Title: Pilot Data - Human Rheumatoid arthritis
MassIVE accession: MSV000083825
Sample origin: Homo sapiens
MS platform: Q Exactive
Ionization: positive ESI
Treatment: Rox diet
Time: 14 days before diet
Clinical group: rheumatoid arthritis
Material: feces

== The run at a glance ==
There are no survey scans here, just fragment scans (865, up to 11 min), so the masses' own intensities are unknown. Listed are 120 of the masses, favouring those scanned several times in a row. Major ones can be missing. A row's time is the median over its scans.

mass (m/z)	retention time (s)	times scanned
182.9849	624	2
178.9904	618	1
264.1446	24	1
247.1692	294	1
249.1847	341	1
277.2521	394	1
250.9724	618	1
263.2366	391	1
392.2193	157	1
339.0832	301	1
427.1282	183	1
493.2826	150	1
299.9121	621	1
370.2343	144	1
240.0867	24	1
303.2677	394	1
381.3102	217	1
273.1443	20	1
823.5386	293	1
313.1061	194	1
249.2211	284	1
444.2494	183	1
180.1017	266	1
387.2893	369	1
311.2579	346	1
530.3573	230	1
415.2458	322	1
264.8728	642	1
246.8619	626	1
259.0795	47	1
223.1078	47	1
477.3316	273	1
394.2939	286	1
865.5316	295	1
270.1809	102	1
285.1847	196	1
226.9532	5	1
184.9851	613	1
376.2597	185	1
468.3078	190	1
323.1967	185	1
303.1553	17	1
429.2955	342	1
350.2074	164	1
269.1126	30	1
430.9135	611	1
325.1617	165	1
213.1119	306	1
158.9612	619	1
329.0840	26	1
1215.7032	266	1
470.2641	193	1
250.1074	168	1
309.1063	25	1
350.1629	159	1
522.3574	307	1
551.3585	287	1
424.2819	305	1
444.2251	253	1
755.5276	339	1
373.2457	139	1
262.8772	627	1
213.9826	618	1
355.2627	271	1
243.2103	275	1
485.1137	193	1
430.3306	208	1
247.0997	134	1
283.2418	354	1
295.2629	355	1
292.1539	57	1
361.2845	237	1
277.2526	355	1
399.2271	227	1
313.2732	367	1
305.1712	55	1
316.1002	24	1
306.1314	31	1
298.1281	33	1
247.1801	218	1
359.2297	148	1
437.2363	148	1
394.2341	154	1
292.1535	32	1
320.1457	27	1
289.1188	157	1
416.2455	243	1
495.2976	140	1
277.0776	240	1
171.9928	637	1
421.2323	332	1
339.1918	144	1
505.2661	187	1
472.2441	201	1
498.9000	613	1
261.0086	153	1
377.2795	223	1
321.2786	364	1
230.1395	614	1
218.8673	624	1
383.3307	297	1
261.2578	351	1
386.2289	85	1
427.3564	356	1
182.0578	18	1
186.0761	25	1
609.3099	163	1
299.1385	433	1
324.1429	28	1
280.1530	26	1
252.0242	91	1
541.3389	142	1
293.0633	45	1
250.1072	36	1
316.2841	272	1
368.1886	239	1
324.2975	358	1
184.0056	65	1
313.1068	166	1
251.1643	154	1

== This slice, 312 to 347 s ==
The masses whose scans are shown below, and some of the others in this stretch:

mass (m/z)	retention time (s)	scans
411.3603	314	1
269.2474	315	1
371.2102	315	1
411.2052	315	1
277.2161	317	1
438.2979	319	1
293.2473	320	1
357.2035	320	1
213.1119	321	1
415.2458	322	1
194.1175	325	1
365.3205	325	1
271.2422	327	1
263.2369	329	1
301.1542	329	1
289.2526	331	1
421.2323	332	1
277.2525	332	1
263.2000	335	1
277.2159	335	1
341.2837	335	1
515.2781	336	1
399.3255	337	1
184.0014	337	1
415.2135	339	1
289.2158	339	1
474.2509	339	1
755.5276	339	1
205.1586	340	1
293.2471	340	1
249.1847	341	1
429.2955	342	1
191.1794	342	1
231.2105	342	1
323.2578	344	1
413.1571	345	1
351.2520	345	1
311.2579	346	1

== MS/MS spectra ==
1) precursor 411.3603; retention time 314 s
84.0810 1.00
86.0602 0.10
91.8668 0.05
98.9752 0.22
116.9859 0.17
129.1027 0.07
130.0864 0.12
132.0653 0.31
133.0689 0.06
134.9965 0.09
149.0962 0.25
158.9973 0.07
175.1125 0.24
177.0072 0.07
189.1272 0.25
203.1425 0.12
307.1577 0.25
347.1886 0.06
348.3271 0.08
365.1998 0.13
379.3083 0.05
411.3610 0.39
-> Low-mass fragments fit 149.0962 C10H13O+, 132.0653 C5H10NO3+, 130.0864 C6H12NO2+, 129.1027 C6H13N2O+, 86.0602 C4H8NO+, 84.0810 C5H10N+. Commonly read as 84.0810 (lysine or pipecolate immonium), though other structures fit.

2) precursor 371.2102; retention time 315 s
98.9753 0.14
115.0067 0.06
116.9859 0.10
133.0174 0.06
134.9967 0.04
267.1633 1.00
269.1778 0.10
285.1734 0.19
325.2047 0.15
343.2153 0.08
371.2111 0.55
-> Mass differences fit CH2O2 to 325.2047. Formula candidates: C16H37O5P2+ 0.12.

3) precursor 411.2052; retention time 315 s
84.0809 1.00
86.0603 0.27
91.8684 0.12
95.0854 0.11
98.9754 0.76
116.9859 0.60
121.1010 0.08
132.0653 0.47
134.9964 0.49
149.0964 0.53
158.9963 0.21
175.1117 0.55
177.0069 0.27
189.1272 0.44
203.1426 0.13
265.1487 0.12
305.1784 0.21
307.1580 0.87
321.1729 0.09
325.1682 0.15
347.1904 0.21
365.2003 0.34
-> Mass differences fit CH2O2 to 365.2003, CH2O2 + H2O to 347.1904, C6H10O4 to 265.1487. Low-mass fragments fit 149.0964 C10H13O+, 132.0653 C5H10NO3+, 121.1010 C9H13+, 95.0854 C7H11+, 86.0603 C4H8NO+, 84.0809 C5H10N+. Commonly read as 84.0809 (lysine or pipecolate immonium), though other structures fit.

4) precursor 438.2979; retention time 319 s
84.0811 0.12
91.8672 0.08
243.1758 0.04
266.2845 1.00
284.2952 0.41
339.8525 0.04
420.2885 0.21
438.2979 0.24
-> Probably LPE O-16:1, C21H44NO6P, as [M+H]+.
Peak assignments:
- m/z 84.0811 C5H10N+
- m/z 266.2845 C18H36N+
- m/z 284.2952 C18H38NO+
- m/z 420.2885 C21H43NO5P+ loss of H2O
- m/z 438.2979 precursor

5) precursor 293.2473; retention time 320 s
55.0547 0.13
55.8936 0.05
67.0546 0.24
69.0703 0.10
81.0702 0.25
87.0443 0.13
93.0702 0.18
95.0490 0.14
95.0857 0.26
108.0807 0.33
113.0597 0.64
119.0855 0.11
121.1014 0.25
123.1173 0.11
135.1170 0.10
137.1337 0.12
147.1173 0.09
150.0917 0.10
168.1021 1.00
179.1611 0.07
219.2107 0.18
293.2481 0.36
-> Composition C19H33O2+; not identified further.
Peak assignments:
- m/z 55.0547 C4H7+
- m/z 67.0546 C5H7+
- m/z 69.0703 C5H9+
- m/z 81.0702 C6H9+
- m/z 87.0443 C4H7O2+
- m/z 93.0702 C7H9+
- m/z 95.0490 C6H7O+
- m/z 95.0857 C7H11+
- m/z 113.0597 C6H9O2+
- m/z 119.0855 C9H11+
- m/z 121.1014 C9H13+
- m/z 123.1173 C9H15+
- m/z 135.1170 C10H15+
- m/z 147.1173 C11H15+
- m/z 219.2107 C16H27+ loss of C3H6O2
- m/z 293.2481 precursor

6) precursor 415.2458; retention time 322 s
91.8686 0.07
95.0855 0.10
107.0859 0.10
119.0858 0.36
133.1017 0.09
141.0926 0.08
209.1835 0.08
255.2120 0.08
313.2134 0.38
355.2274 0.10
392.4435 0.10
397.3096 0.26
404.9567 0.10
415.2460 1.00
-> C23H36NaO5+; most likely C23H36O5 as [M+Na]+. No structure assigned.
Peak assignments:
- m/z 95.0855 C7H11+
- m/z 107.0859 C8H11+
- m/z 119.0858 C9H11+
- m/z 133.1017 C10H13+
- m/z 313.2134 C19H30NaO2+
- m/z 355.2274 C23H31O3+
- m/z 415.2460 precursor

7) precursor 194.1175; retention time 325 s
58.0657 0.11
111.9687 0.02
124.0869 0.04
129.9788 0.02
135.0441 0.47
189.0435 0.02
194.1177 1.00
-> [M]+ of C11H16NO2; best candidate, uncertain: (4-carboxyphenyl)methyl-trimethylazanium, C[N+](C)(C)Cc1ccc(C(=O)O)cc1.
Structure candidates for C11H16NO2 [M]+, most likely first:
- (4-carboxyphenyl)methyl-trimethylazanium, C[N+](C)(C)Cc1ccc(C(=O)O)cc1 0.57
- (3-carboxyphenyl)methyl-trimethylazanium, C[N+](C)(C)Cc1cccc(C(=O)O)c1 0.06
- something else 0.37
Peak assignments:
- m/z 58.0657 C3H8N+
- m/z 135.0441 C8H7O2+ loss of C3H9N
- m/z 194.1177 precursor

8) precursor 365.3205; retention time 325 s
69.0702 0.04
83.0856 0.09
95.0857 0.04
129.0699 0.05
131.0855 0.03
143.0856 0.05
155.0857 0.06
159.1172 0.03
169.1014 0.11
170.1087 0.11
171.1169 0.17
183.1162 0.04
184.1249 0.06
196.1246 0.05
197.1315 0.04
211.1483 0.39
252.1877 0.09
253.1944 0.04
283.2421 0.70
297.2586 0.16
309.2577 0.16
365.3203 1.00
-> Tentative composition C27H41+.
Structure candidates, most likely first:
- Cc1cc2c(c3c1C(C(C)CCCC(C)C)CC3)CCC1CC(O)CCC21C as [M+H-H2O]+ 0.09
- Cc1c2c(cc3c1CCC1(C)C3CCC1C(C)CCCC(C)C)C=CCC2 as [M+H]+ 0.05
- something else 0.86
Peak assignments:
- m/z 69.0702 C5H9+
- m/z 83.0856 C6H11+
- m/z 95.0857 C7H11+
- m/z 129.0699 C10H9+
- m/z 131.0855 C10H11+
- m/z 143.0856 C11H11+
- m/z 155.0857 C12H11+
- m/z 159.1172 C12H15+
- m/z 169.1014 C13H13+
- m/z 170.1087 C13H14+•
- m/z 171.1169 C13H15+
- m/z 183.1162 C14H15+
- m/z 211.1483 C16H19+
- m/z 252.1877 C19H24+•
- m/z 253.1944 C19H25+
- m/z 283.2421 C21H31+ loss of C6H10
- m/z 297.2586 C22H33+ loss of C5H8
- m/z 309.2577 C23H33+ loss of C4H8
- m/z 365.3203 precursor

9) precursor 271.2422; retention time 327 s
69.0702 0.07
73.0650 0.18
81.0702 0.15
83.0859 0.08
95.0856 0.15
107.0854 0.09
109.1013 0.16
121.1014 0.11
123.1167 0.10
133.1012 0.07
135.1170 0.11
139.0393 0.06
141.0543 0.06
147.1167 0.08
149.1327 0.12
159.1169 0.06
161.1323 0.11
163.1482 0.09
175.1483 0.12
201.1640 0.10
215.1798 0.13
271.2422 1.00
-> Composition C20H31+; not identified further.
Peak assignments:
- m/z 69.0702 C5H9+
- m/z 81.0702 C6H9+
- m/z 83.0859 C6H11+
- m/z 95.0856 C7H11+
- m/z 107.0854 C8H11+
- m/z 109.1013 C8H13+
- m/z 121.1014 C9H13+
- m/z 123.1167 C9H15+
- m/z 133.1012 C10H13+
- m/z 135.1170 C10H15+
- m/z 147.1167 C11H15+
- m/z 149.1327 C11H17+
- m/z 159.1169 C12H15+
- m/z 161.1323 C12H17+
- m/z 163.1482 C12H19+
- m/z 175.1483 C13H19+ loss of C7H12
- m/z 201.1640 C15H21+ loss of C5H10
- m/z 215.1798 C16H23+ loss of C4H8
- m/z 271.2422 precursor

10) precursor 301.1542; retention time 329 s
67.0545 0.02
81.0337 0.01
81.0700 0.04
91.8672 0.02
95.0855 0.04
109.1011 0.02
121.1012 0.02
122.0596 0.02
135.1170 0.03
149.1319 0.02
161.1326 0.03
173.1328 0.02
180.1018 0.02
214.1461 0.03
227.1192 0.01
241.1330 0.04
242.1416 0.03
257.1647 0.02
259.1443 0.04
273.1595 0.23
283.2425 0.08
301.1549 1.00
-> Mass differences fit CO to 273.1595, C2H2O to 259.1443, C2H4O2 to 241.1330. Low-mass fragments fit 173.1328 C13H17+, 161.1326 C12H17+, 149.1319 C11H17+, 135.1170 C10H15+, 121.1012 C9H13+, 109.1011 C8H13+, 95.0855 C7H11+, 81.0700 C6H9+, 81.0337 C5H5O+, 67.0545 C5H7+.

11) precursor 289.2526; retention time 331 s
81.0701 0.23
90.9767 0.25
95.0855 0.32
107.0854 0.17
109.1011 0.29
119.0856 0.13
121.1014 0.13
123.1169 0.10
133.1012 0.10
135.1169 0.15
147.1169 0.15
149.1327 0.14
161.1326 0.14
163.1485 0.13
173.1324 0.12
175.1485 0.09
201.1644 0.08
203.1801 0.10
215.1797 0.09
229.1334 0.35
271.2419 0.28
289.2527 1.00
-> Composition C20H33O+; not identified further.
Peak assignments:
- m/z 81.0701 C6H9+
- m/z 95.0855 C7H11+
- m/z 107.0854 C8H11+
- m/z 109.1011 C8H13+
- m/z 119.0856 C9H11+
- m/z 121.1014 C9H13+
- m/z 123.1169 C9H15+
- m/z 133.1012 C10H13+
- m/z 135.1169 C10H15+
- m/z 147.1169 C11H15+
- m/z 149.1327 C11H17+
- m/z 161.1326 C12H17+
- m/z 163.1485 C12H19+
- m/z 173.1324 C13H17+
- m/z 175.1485 C13H19+
- m/z 201.1644 C15H21+ loss of C5H12O
- m/z 203.1801 C15H23+ loss of C5H10O
- m/z 215.1797 C16H23+ loss of C4H10O
- m/z 271.2419 C20H31+ loss of H2O
- m/z 289.2527 precursor

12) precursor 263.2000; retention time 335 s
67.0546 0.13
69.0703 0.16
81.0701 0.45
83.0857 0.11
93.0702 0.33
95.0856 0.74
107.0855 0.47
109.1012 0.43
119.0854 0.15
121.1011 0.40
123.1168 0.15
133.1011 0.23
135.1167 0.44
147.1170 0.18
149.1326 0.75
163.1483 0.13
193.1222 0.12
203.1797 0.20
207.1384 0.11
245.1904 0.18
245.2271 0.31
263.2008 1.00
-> Composition C17H27O2+; not identified further.
Peak assignments:
- m/z 67.0546 C5H7+
- m/z 69.0703 C5H9+
- m/z 81.0701 C6H9+
- m/z 83.0857 C6H11+
- m/z 93.0702 C7H9+
- m/z 95.0856 C7H11+
- m/z 107.0855 C8H11+
- m/z 109.1012 C8H13+
- m/z 119.0854 C9H11+
- m/z 121.1011 C9H13+
- m/z 123.1168 C9H15+
- m/z 133.1011 C10H13+
- m/z 135.1167 C10H15+
- m/z 147.1170 C11H15+
- m/z 149.1326 C11H17+
- m/z 163.1483 C12H19+
- m/z 193.1222 C12H17O2+ loss of C5H10
- m/z 203.1797 C15H23+ loss of C2H4O2
- m/z 207.1384 C13H19O2+ loss of C4H8
- m/z 245.1904 C17H25O+ loss of H2O
- m/z 263.2008 precursor

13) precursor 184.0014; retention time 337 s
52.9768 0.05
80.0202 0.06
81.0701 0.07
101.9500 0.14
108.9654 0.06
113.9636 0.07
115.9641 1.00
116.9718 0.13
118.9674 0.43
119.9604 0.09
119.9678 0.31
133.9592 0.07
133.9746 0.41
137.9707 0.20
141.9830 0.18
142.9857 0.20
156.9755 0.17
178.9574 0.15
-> Likely inorganic or metal-containing ion.

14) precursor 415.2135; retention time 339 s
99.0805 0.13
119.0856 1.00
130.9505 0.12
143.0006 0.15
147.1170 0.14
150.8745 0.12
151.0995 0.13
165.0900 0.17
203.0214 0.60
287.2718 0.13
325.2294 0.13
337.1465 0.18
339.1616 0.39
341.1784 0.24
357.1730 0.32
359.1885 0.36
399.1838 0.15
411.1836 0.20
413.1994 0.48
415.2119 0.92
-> Low-mass fragments fit 147.1170 C11H15+, 119.0856 C9H11+, 99.0805 C6H11O+.

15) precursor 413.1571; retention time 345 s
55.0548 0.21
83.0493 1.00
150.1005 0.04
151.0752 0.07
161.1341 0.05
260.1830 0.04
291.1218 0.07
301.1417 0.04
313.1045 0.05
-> C21H26NaO7+; most likely C21H26O7 as [M+Na]+. No structure assigned.
Peak assignments:
- m/z 55.0548 C4H7+
- m/z 83.0493 C5H7O+
- m/z 151.0752 C9H11O2+
- m/z 291.1218 C16H19O5+
- m/z 301.1417 C16H22NaO4+
- m/z 313.1045 C16H18NaO5+

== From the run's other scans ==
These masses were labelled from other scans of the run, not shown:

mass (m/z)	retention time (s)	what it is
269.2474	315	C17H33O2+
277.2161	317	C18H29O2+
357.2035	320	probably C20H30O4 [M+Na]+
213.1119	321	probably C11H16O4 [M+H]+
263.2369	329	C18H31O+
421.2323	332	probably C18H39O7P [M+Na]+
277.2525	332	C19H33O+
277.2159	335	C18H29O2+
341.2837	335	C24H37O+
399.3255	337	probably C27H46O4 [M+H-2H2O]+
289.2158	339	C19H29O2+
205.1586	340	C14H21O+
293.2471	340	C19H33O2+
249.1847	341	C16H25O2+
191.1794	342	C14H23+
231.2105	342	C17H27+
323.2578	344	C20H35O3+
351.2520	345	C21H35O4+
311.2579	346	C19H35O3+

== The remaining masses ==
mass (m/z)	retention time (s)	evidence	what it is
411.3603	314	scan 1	unknown
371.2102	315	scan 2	unknown
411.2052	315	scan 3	unknown
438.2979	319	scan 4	likely LPE O-16:1, C21H44NO6P [M+H]+
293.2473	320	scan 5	C19H33O2+
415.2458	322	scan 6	probably C23H36O5 [M+Na]+
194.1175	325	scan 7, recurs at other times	tentatively (4-carboxyphenyl)methyl-trimethylazanium, C11H16NO2 [M]+, usually a lab contaminant (perhaps background, or a peak's tail)
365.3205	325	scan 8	tentatively C27H41+
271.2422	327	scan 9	C20H31+
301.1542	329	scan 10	unknown
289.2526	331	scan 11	C20H33O+
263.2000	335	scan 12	C17H27O2+
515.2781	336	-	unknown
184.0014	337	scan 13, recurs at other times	probably an inorganic or metal-containing ion (perhaps background, or a peak's tail)
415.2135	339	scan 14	unknown
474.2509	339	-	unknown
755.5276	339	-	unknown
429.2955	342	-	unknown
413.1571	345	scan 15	probably C21H26O7 [M+Na]+